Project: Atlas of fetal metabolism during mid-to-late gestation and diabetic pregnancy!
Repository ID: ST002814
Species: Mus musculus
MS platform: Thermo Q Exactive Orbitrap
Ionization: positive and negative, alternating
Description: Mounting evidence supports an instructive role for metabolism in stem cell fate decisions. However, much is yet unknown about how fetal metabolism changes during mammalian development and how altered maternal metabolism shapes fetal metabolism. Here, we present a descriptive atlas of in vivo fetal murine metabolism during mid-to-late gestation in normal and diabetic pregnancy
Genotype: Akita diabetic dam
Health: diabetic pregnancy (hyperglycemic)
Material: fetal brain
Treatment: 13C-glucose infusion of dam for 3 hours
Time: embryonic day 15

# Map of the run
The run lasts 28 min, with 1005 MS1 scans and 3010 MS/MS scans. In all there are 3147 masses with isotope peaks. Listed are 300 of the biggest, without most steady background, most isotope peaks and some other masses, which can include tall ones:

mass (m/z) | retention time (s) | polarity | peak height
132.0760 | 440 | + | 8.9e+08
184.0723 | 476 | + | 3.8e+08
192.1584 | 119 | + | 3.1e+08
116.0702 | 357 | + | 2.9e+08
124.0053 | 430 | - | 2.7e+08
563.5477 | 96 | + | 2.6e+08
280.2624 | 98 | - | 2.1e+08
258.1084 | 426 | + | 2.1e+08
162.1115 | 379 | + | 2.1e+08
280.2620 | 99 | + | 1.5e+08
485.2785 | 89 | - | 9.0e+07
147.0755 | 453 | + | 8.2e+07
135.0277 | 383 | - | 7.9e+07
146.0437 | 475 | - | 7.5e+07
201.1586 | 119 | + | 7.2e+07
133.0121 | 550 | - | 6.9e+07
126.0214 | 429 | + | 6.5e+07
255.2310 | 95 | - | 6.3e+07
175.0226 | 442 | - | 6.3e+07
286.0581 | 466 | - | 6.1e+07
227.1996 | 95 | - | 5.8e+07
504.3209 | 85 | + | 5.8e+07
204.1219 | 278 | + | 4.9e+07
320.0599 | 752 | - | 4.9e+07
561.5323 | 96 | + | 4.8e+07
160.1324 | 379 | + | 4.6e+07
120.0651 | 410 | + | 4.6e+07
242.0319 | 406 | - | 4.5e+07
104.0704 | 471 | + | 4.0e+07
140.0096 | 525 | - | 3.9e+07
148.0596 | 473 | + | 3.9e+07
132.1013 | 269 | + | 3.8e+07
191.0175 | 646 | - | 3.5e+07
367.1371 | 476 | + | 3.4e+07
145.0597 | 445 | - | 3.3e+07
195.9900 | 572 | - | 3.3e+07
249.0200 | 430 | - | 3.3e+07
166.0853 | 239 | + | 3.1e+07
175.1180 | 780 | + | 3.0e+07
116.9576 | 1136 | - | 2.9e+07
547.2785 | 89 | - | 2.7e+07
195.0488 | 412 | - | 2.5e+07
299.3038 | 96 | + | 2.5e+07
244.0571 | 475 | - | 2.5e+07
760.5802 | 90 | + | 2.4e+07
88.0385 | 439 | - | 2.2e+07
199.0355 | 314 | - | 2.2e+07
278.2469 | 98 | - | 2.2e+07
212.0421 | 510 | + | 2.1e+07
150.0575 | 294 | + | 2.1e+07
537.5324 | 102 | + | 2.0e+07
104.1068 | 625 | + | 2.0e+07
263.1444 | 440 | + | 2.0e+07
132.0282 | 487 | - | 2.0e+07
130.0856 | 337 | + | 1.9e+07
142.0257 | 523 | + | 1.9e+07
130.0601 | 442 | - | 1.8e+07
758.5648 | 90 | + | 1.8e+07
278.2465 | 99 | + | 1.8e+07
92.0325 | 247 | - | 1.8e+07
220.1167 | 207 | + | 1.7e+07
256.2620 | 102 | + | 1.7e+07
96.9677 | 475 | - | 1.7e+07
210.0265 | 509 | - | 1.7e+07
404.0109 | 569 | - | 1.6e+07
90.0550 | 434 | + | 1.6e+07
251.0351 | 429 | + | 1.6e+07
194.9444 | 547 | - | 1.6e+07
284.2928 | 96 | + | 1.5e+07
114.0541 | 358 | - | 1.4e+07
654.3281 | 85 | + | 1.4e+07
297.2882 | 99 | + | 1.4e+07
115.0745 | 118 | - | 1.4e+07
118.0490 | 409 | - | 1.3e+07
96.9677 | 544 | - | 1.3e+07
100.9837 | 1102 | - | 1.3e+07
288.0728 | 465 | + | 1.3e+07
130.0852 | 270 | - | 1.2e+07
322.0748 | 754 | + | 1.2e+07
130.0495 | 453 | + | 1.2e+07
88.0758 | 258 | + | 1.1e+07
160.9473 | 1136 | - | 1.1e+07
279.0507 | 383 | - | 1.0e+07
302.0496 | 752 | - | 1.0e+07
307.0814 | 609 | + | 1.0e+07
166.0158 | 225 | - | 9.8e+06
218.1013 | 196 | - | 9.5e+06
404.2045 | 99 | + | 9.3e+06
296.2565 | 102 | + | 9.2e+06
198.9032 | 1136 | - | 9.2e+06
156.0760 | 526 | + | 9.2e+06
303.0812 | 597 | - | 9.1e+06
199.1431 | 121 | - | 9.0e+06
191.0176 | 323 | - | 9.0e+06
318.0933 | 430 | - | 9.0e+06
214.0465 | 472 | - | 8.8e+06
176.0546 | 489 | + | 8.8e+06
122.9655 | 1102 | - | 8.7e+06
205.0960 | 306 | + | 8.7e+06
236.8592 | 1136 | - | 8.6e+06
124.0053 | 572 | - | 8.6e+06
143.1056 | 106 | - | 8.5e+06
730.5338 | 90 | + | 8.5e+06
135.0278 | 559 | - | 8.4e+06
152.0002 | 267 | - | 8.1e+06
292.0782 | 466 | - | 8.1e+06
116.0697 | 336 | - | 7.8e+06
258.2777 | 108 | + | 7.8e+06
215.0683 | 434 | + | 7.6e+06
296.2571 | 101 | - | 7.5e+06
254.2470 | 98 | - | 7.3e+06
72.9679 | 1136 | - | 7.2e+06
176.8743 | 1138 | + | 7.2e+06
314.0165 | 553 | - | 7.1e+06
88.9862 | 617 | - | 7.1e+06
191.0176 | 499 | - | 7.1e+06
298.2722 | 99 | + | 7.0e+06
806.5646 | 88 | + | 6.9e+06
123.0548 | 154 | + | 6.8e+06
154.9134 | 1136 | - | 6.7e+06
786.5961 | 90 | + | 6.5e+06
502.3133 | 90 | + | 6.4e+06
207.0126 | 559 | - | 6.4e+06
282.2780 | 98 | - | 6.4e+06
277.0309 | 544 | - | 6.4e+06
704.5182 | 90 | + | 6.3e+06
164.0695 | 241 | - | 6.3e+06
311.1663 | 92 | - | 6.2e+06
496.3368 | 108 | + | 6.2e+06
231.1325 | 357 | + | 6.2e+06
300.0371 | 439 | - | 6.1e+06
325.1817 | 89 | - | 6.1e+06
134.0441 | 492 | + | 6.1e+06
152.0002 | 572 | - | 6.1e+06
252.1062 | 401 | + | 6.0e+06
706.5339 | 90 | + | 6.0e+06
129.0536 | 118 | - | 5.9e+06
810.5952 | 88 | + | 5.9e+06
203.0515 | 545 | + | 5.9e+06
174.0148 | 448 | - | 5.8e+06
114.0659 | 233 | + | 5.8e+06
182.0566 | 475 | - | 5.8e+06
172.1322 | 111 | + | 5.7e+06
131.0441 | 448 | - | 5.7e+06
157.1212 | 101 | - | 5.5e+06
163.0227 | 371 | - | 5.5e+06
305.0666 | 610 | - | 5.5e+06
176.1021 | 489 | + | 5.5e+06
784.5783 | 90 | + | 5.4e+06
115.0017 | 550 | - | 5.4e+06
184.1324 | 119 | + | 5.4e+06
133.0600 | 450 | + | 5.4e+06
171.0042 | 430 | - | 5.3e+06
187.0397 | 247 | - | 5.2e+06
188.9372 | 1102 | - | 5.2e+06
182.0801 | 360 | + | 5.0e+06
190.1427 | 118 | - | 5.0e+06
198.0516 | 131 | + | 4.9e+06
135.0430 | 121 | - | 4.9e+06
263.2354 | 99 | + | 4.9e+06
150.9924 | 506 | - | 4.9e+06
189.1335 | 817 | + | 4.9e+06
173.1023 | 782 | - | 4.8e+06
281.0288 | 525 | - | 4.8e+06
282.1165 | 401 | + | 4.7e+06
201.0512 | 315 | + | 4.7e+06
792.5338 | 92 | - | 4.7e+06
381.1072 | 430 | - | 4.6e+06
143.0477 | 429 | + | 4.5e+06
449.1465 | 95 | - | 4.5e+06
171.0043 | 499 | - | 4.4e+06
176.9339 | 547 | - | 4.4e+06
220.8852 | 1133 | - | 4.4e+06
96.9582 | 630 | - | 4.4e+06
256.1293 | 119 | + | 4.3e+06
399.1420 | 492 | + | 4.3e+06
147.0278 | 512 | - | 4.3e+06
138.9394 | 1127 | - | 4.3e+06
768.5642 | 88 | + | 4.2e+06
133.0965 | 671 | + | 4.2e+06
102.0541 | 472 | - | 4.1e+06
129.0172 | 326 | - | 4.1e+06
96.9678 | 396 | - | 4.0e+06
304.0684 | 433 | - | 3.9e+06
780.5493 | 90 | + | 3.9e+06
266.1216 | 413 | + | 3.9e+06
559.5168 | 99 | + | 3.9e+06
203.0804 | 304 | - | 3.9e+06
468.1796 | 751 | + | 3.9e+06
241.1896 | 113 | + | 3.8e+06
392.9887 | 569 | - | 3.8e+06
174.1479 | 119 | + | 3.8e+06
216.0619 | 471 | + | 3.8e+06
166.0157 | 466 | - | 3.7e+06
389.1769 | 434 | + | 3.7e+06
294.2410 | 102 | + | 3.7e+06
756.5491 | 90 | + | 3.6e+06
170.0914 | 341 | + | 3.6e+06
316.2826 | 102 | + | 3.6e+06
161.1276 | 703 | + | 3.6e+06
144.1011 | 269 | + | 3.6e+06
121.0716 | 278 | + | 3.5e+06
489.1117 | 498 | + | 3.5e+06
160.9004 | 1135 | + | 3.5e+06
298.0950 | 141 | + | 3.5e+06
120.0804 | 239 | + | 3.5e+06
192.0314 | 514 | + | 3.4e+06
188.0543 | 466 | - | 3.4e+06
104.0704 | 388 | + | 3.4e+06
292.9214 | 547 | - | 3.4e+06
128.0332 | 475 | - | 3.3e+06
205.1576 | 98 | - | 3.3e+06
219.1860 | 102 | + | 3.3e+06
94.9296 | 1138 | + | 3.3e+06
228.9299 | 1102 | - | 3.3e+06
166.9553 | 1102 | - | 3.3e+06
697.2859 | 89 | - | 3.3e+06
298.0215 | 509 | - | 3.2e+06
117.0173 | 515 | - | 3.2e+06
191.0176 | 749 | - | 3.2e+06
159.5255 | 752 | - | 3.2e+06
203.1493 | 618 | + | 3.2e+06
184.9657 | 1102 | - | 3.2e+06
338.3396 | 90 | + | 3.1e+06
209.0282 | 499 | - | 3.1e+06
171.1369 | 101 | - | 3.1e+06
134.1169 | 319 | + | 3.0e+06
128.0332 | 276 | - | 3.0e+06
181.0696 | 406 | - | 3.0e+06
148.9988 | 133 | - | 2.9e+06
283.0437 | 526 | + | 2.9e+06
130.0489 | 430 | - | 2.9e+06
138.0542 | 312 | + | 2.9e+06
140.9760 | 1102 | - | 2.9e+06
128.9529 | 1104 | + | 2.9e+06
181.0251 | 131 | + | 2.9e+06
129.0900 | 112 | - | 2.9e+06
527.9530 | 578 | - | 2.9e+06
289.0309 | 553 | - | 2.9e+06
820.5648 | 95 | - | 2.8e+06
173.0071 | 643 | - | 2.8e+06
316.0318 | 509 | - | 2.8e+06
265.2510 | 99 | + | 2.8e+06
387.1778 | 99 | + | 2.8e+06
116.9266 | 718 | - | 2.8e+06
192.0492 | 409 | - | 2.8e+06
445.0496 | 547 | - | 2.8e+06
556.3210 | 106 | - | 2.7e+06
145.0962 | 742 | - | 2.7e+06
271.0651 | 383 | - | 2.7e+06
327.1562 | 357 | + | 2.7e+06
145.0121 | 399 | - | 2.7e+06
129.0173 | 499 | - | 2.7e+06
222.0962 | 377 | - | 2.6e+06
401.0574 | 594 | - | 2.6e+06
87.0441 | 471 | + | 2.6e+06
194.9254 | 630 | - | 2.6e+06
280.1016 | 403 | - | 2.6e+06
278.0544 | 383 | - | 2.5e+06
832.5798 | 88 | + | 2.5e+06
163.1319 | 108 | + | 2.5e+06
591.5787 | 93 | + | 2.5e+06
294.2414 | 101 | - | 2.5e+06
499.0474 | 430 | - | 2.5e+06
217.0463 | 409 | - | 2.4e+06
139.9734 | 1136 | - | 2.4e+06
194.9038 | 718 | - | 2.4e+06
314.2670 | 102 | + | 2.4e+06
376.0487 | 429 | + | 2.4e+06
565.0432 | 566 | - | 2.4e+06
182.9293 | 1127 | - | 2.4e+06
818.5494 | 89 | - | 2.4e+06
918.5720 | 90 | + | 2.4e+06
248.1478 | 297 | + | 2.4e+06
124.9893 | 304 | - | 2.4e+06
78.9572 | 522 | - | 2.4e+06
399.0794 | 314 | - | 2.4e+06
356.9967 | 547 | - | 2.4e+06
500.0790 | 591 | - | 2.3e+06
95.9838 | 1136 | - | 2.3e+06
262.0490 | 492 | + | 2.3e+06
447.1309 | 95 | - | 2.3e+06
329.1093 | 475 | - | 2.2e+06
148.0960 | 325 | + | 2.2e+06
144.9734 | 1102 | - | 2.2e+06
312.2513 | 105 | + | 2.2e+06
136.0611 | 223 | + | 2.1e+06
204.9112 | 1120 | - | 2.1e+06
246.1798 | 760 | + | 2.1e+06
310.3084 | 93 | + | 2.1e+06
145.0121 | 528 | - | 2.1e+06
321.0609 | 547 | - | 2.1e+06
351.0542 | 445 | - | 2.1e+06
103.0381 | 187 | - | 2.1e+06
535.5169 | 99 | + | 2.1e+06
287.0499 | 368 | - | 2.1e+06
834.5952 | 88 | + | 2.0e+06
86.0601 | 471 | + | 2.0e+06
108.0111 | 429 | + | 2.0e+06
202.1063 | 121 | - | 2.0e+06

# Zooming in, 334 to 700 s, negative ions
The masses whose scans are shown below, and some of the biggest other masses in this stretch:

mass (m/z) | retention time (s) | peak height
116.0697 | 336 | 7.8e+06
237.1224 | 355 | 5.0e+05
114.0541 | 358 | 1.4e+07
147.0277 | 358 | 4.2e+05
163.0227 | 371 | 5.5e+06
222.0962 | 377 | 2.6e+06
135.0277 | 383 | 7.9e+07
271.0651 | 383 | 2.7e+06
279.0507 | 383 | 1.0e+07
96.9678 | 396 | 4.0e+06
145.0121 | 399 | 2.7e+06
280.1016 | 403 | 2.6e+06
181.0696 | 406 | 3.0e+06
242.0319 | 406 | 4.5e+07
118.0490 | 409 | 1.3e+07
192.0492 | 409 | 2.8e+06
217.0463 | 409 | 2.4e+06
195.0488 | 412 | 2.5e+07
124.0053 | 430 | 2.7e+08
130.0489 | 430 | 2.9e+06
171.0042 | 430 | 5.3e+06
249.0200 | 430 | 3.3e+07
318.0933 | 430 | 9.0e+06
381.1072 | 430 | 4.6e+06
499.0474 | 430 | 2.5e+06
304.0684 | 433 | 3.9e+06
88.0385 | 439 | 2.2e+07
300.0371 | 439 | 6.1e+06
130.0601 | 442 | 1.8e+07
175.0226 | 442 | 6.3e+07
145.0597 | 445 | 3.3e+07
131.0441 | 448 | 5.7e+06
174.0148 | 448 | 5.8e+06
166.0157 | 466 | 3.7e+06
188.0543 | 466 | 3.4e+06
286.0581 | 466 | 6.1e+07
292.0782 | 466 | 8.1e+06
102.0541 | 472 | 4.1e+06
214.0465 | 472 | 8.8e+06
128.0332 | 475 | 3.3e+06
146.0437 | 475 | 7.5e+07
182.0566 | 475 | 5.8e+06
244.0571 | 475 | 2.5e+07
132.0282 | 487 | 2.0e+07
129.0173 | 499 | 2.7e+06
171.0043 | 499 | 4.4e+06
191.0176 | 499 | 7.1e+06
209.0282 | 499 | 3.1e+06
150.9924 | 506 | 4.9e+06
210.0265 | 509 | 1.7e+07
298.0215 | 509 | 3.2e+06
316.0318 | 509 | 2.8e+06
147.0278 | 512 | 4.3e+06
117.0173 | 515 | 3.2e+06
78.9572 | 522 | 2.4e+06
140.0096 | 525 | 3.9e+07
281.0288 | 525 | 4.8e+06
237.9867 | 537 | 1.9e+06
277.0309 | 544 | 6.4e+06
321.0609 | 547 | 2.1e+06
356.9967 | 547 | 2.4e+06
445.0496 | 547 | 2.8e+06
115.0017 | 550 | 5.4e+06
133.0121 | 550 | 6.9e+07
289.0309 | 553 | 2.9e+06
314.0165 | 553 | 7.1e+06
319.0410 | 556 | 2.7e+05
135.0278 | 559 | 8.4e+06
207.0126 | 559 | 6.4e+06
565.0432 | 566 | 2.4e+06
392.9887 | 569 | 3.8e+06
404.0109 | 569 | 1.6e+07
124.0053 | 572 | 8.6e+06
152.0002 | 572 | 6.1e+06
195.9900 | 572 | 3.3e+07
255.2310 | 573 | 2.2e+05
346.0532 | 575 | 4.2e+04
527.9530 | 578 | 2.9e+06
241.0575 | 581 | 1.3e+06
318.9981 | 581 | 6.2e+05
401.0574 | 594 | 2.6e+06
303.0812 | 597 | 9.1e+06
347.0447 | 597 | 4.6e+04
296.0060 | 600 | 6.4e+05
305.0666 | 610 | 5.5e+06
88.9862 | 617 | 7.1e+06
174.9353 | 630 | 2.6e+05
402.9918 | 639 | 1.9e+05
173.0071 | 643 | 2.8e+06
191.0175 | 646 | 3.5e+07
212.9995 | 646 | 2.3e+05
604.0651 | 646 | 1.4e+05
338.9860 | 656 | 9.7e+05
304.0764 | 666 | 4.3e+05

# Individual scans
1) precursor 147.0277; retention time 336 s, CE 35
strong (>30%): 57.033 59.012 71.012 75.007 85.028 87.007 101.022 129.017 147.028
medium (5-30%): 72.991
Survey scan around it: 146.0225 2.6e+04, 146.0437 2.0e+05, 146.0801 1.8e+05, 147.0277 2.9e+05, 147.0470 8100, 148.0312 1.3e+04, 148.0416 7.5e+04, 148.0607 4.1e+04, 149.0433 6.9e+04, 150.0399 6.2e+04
Neutral losses: H2O to 129.017, CH2O2 to 101.022, C2H4O2 to 87.007.

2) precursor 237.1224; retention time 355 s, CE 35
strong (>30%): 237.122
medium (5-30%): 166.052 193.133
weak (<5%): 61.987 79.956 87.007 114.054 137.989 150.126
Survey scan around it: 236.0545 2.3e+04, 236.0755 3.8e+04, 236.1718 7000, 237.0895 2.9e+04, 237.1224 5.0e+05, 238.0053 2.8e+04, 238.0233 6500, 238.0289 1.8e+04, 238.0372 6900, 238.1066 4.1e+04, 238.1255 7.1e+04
Best ion formula, uncertain: C12H17N2O3-. A better scan would help confirm this.

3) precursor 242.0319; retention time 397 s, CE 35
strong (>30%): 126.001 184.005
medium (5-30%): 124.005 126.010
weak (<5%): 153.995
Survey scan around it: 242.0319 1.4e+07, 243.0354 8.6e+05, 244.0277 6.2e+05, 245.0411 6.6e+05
Likely iron adduct ion: FeC6H15N2O3Na-. Estimated probability 0.64.

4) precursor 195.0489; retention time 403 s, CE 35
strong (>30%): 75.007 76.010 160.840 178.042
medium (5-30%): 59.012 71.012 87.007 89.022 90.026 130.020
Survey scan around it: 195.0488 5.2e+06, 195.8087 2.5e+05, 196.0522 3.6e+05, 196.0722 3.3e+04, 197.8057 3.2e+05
Composition C6H11O7-; not identified further. Some main peaks are unassigned, so the spectrum may be mixed.

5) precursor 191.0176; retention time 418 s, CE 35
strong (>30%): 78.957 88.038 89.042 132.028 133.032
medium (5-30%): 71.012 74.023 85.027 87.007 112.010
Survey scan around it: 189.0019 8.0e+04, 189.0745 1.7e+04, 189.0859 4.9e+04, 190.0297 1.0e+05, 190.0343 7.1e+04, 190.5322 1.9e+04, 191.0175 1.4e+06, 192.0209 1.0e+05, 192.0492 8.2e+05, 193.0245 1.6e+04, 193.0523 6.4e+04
Composition C6H7O7-; not identified further. A better scan would help confirm this. Some main peaks are unassigned, so the spectrum may be mixed.

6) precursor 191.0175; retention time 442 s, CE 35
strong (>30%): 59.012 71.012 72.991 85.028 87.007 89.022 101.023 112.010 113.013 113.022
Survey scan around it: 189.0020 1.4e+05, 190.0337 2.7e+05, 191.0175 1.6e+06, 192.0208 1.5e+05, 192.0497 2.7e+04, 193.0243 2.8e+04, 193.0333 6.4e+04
Best ion formula, uncertain: C6H7O7-. Some main peaks are unassigned, so the spectrum may be mixed.

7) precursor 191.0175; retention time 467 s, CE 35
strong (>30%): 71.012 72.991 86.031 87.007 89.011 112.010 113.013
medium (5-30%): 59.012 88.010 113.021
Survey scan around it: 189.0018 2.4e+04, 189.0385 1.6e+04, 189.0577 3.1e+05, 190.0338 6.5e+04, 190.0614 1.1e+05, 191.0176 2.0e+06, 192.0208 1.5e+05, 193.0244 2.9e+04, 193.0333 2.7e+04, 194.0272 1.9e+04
Best ion formula, uncertain: C6H7O7-. Some main peaks are unassigned, so the spectrum may be mixed.

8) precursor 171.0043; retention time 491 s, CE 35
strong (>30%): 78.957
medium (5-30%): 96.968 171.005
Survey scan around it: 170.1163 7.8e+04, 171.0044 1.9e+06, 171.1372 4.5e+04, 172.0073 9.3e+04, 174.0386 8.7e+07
C3H8O6P-; most likely C3H9O6P as [M-H]-. No structure assigned. Some main peaks are unassigned, so the spectrum may be mixed.

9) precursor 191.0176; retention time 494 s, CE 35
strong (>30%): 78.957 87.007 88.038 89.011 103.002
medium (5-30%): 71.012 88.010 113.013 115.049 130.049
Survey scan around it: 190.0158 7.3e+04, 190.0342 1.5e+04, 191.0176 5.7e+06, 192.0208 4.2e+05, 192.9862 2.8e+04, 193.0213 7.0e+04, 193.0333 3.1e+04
Composition C6H7O7-; not identified further. A better scan would help confirm this. Some main peaks are unassigned, so the spectrum may be mixed.

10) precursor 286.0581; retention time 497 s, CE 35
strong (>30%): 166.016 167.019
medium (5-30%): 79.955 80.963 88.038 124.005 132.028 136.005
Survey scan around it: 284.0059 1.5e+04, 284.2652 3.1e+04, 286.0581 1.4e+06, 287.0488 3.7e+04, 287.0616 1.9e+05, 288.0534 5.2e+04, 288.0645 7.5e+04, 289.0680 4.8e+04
Best ion formula, uncertain: C8H16NO8S-. A better scan would help confirm this.

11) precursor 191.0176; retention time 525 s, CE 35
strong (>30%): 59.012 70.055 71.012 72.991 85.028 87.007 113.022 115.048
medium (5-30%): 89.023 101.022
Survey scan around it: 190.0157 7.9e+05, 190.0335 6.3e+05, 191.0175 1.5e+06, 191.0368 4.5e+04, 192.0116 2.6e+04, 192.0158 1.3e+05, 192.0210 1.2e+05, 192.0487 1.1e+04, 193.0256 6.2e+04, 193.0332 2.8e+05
Best ion formula, uncertain: C6H7O7-. Some main peaks are unassigned, so the spectrum may be mixed.

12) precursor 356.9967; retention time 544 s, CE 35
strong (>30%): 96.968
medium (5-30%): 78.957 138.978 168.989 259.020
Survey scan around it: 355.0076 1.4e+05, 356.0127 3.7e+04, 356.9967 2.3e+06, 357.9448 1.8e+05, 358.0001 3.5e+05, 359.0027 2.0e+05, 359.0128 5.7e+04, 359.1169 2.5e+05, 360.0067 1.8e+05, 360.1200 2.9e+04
Composition C6H15O13P2-; not identified further. This ion alone may not settle the call. Some main peaks are unassigned, so the spectrum may be mixed.

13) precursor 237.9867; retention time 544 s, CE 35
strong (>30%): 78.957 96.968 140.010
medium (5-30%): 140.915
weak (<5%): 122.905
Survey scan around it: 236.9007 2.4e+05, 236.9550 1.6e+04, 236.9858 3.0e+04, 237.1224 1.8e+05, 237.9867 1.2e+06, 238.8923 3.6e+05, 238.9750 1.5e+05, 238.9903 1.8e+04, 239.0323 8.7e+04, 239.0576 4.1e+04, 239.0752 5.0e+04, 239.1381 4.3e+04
Reads as inorganic or metal-containing ion. Estimated probability 0.80.

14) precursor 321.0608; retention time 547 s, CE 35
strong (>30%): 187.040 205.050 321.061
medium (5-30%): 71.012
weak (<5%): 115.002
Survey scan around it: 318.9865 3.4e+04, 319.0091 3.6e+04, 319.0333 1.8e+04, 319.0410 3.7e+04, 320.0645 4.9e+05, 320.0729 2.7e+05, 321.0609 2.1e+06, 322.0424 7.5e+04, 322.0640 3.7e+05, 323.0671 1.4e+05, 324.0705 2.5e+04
Best ion formula, uncertain: C15H13O8-. Estimated probability 0.72.
Peaks: 321.061: precursor | 205.050: C11H9O4- | 187.040: C11H7O3-

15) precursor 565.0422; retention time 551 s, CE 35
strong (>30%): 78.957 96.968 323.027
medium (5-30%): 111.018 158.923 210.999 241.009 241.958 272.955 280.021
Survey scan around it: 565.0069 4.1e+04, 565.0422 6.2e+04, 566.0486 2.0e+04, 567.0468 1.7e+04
Composition C15H23N2O17P2-; not identified further. Some main peaks are unassigned, so the spectrum may be mixed.

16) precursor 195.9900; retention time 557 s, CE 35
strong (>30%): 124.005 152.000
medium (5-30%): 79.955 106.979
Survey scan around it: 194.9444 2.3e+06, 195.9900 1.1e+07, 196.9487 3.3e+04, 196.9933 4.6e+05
C4H6NO6S-; most likely C4H7NO6S as [M-H]-. No structure assigned. Some main peaks are unassigned, so the spectrum may be mixed.

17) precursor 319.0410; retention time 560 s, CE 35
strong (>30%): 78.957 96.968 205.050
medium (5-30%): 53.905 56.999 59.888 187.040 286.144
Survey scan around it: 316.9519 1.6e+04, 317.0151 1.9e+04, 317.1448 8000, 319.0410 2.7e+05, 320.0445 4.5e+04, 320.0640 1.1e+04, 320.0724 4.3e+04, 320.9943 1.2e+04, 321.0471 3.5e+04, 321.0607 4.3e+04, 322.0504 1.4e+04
Composition C8H16O11P-; not identified further. A better scan would help confirm this. Some main peaks are unassigned, so the spectrum may be mixed.

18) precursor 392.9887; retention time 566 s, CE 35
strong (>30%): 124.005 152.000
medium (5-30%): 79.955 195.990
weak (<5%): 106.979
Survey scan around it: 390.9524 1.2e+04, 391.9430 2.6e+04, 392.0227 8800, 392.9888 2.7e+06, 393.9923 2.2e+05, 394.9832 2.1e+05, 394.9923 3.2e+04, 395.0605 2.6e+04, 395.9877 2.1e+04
Appears at about the same time as scan 16, and the two masses fit one molecule, C4H7NO6S, as [M-H]- there and [2M-H]- here. So this ion is probably C8H13N2O12S2-.

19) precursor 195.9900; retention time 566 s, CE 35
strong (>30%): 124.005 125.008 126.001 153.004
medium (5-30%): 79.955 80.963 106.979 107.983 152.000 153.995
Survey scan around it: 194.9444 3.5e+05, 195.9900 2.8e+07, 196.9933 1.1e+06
Best ion formula, uncertain: C4H6NO6S-. A better scan would help confirm this. Some main peaks are unassigned, so the spectrum may be mixed.

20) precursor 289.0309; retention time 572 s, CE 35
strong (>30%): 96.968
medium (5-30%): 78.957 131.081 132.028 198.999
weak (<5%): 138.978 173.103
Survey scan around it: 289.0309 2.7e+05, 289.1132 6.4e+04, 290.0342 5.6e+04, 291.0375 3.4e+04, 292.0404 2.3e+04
C7H14O10P-; most likely C7H15O10P as [M-H]-. No structure assigned. Some main peaks are unassigned, so the spectrum may be mixed.

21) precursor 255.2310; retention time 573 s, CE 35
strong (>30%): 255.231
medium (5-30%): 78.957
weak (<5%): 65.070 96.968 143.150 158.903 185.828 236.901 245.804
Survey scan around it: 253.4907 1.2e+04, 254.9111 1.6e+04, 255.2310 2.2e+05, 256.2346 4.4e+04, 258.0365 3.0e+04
Best ion formula, uncertain: C16H31O2-.

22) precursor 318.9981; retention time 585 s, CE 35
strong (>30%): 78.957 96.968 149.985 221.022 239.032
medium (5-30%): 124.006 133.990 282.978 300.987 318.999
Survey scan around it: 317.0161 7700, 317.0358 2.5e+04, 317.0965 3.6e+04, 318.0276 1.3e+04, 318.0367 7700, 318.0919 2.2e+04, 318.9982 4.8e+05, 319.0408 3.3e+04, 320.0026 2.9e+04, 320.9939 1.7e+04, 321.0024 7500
Best ion formula, uncertain: C7H13O10P2-. Estimated probability 0.76.
Peaks: 318.999: precursor | 300.987: C7H11O9P2- (loss of H2O) | 282.978: C7H9O8P2- (loss of 2 H2O) | 239.032: C7H12O7P- (loss of HPO3) | 221.022: C7H10O6P- (loss of H3PO4)

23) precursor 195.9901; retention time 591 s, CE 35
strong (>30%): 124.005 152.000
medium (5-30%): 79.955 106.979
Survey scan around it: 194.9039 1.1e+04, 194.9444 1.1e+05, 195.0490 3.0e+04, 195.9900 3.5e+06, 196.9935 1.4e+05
C4H6NO6S-; most likely C4H7NO6S as [M-H]-. No structure assigned. Some main peaks are unassigned, so the spectrum may be mixed.

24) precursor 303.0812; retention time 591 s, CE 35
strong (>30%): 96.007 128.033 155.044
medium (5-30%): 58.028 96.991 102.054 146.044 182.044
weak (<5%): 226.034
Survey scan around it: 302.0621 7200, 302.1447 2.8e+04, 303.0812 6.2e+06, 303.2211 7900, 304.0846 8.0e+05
Likely spaglumic acid, CC(=O)NC(CC(=O)O)C(=O)NC(CCC(=O)O)C(=O)O or a close isomer (C11H16N2O8, [M-H]-).

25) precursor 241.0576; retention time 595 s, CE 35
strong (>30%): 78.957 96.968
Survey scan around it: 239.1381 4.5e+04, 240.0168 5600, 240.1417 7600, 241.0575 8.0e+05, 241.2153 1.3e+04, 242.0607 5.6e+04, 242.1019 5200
C6H14N2O6P-; most likely C6H15N2O6P as [M-H]-. No structure assigned. Some main peaks are unassigned, so the spectrum may be mixed.

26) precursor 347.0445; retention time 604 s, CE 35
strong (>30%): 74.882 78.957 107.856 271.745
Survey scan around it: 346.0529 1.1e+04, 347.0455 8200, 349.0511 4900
Reads as inorganic or metal-containing ion. Estimated probability 0.65.

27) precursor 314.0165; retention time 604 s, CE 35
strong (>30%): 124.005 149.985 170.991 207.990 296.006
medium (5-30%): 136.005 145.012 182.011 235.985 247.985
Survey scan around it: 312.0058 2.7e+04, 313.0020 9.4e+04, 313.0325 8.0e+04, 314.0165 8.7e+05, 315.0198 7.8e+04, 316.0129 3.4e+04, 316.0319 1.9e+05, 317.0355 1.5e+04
Best ion formula, uncertain: C8H12NO10S-. This ion alone may not settle the call.

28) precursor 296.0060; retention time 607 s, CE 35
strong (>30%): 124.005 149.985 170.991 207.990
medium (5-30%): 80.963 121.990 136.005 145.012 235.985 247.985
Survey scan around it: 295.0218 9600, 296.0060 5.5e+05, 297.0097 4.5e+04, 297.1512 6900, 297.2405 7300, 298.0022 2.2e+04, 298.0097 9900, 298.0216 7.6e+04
Composition C8H10NO9S-; not identified further.

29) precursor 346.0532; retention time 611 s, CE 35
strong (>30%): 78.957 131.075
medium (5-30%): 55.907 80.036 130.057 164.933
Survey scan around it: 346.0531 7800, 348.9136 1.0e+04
Composition C10H13N5O7P-; not identified further. A better scan would help confirm this. Some main peaks are unassigned, so the spectrum may be mixed.

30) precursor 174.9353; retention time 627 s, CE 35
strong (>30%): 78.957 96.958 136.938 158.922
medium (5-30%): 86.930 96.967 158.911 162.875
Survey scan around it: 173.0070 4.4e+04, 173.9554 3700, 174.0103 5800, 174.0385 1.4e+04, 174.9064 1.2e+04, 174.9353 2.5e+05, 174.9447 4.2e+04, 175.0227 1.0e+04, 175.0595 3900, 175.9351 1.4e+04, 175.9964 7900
Reads as inorganic or metal-containing ion. Estimated probability 0.80.

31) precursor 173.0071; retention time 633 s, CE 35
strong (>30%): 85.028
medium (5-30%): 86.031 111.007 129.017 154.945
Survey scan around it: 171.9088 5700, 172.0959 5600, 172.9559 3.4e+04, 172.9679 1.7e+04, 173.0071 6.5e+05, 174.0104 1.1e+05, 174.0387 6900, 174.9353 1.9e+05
Composition C6H5O6-; not identified further. A better scan would help confirm this. Some main peaks are unassigned, so the spectrum may be mixed.

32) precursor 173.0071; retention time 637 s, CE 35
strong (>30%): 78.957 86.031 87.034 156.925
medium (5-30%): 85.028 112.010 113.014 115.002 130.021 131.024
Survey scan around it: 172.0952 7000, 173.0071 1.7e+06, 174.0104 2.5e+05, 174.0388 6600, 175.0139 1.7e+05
Best ion formula, uncertain: C6H5O6-. A better scan would help confirm this. Some main peaks are unassigned, so the spectrum may be mixed.

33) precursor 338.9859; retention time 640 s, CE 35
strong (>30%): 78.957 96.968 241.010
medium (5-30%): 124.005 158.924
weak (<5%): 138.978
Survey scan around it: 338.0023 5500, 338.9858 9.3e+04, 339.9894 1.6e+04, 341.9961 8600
Composition C6H13O12P2-; not identified further. A better scan would help confirm this.

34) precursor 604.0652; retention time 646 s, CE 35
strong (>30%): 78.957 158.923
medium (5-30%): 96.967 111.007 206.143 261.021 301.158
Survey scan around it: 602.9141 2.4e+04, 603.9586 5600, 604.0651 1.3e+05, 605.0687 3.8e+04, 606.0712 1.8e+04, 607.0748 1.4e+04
Composition C16H24N5O16P2-; not identified further. Some main peaks are unassigned, so the spectrum may be mixed.

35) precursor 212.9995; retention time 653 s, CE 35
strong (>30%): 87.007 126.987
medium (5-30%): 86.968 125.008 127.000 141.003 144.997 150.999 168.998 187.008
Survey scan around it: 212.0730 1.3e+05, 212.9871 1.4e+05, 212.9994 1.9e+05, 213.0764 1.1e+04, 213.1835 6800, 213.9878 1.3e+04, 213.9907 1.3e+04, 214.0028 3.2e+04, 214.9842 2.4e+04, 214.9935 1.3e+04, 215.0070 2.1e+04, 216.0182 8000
Best ion formula, uncertain: C6H6NaO7-. This ion alone may not settle the call.

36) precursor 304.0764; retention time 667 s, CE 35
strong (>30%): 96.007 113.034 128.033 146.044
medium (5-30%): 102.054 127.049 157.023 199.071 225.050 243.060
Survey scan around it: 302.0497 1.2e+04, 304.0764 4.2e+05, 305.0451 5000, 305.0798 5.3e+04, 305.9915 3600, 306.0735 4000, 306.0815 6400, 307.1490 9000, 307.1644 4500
C10H14N3O8-; most likely C10H15N3O8 as [M-H]-. No structure assigned.

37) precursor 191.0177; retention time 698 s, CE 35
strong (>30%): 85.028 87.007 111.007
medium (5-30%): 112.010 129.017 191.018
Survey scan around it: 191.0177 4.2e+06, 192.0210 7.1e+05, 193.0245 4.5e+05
Best ion formula, uncertain: C6H7O7-. A better scan would help confirm this. Some main peaks are unassigned, so the spectrum may be mixed.

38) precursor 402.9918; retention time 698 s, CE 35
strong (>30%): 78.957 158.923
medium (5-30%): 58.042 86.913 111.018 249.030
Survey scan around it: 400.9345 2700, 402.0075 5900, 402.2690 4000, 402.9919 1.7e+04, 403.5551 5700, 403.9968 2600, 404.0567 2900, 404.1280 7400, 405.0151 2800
Composition C9H13N2O12P2-; not identified further. Some main peaks are unassigned, so the spectrum may be mixed.

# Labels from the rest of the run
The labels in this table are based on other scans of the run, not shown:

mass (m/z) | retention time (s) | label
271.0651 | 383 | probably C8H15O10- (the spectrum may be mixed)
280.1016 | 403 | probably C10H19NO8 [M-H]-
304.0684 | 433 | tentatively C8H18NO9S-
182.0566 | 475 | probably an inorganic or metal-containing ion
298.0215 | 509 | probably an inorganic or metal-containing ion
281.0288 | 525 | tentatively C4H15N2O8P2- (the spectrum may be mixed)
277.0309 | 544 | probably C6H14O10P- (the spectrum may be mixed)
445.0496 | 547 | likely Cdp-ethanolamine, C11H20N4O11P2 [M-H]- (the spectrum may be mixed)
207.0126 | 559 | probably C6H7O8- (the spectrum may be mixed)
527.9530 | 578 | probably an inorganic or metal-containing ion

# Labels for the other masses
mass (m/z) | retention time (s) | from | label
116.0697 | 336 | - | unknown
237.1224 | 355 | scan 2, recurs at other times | tentatively C12H17N2O3- (perhaps background, or a peak's tail)
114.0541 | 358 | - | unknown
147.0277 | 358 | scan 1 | unknown
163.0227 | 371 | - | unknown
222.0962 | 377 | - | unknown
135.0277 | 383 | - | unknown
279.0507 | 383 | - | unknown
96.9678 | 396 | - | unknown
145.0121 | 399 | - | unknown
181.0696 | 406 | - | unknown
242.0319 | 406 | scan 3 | probably an iron adduct ion
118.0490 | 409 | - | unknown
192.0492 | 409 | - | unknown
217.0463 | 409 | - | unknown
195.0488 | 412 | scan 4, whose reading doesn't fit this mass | unknown
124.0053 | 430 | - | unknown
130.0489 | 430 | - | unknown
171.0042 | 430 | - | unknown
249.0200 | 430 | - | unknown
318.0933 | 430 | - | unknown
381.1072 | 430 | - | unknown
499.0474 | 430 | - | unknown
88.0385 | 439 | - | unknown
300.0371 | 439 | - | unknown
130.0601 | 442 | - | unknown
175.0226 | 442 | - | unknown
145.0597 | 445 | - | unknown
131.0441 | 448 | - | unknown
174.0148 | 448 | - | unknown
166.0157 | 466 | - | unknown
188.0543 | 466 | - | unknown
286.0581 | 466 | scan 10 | tentatively C8H16NO8S-
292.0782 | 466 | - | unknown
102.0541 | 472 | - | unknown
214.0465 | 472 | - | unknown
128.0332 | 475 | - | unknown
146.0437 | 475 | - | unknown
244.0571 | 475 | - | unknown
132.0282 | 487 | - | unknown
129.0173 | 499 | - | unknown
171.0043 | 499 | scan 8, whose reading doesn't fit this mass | unknown
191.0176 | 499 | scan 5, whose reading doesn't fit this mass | unknown
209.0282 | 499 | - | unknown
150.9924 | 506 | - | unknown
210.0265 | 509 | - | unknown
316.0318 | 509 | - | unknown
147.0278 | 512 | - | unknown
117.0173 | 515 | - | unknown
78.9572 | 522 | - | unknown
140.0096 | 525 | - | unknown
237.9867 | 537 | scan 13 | probably an inorganic or metal-containing ion
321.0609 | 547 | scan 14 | tentatively C15H13O8-
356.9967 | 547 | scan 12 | probably C6H15O13P2- (the spectrum may be mixed)
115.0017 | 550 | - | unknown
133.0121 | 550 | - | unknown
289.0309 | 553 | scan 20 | probably C7H15O10P [M-H]- (the spectrum may be mixed)
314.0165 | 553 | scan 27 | tentatively C8H12NO10S-
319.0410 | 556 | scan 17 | probably C8H16O11P- (the spectrum may be mixed)
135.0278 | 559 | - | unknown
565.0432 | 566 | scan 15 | probably C15H23N2O17P2- (the spectrum may be mixed)
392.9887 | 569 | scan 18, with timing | probably [2M-H]- of the molecule that gives 195.9900 (C4H7NO6S)
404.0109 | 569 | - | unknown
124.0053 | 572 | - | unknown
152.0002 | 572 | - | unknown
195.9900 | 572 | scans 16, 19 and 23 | probably C4H7NO6S [M-H]- (the spectrum may be mixed)
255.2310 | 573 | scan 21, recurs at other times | tentatively C16H31O2- (perhaps background, or a peak's tail)
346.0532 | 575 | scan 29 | probably C10H13N5O7P- (the spectrum may be mixed)
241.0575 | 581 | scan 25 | probably C6H15N2O6P [M-H]- (the spectrum may be mixed)
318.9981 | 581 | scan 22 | tentatively C7H13O10P2-
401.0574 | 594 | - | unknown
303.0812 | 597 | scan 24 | likely spaglumic acid or an isomer, C11H16N2O8 [M-H]-
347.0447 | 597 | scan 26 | probably an inorganic or metal-containing ion
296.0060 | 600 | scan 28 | probably C8H10NO9S-
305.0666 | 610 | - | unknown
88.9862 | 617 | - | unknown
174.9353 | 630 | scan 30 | probably an inorganic or metal-containing ion
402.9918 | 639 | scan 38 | probably C9H13N2O12P2- (the spectrum may be mixed)
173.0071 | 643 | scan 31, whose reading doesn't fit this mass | unknown
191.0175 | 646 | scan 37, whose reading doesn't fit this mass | unknown
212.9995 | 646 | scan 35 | tentatively C6H6NaO7-
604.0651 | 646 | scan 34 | probably C16H24N5O16P2- (the spectrum may be mixed)
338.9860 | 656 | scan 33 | probably C6H13O12P2-
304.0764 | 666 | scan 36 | probably C10H15N3O8 [M-H]-

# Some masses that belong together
- At 572 s, 2 masses probably come from one molecule, C4H7NO6S: 195.9900 [M-H]- and 392.9887 [2M-H]-.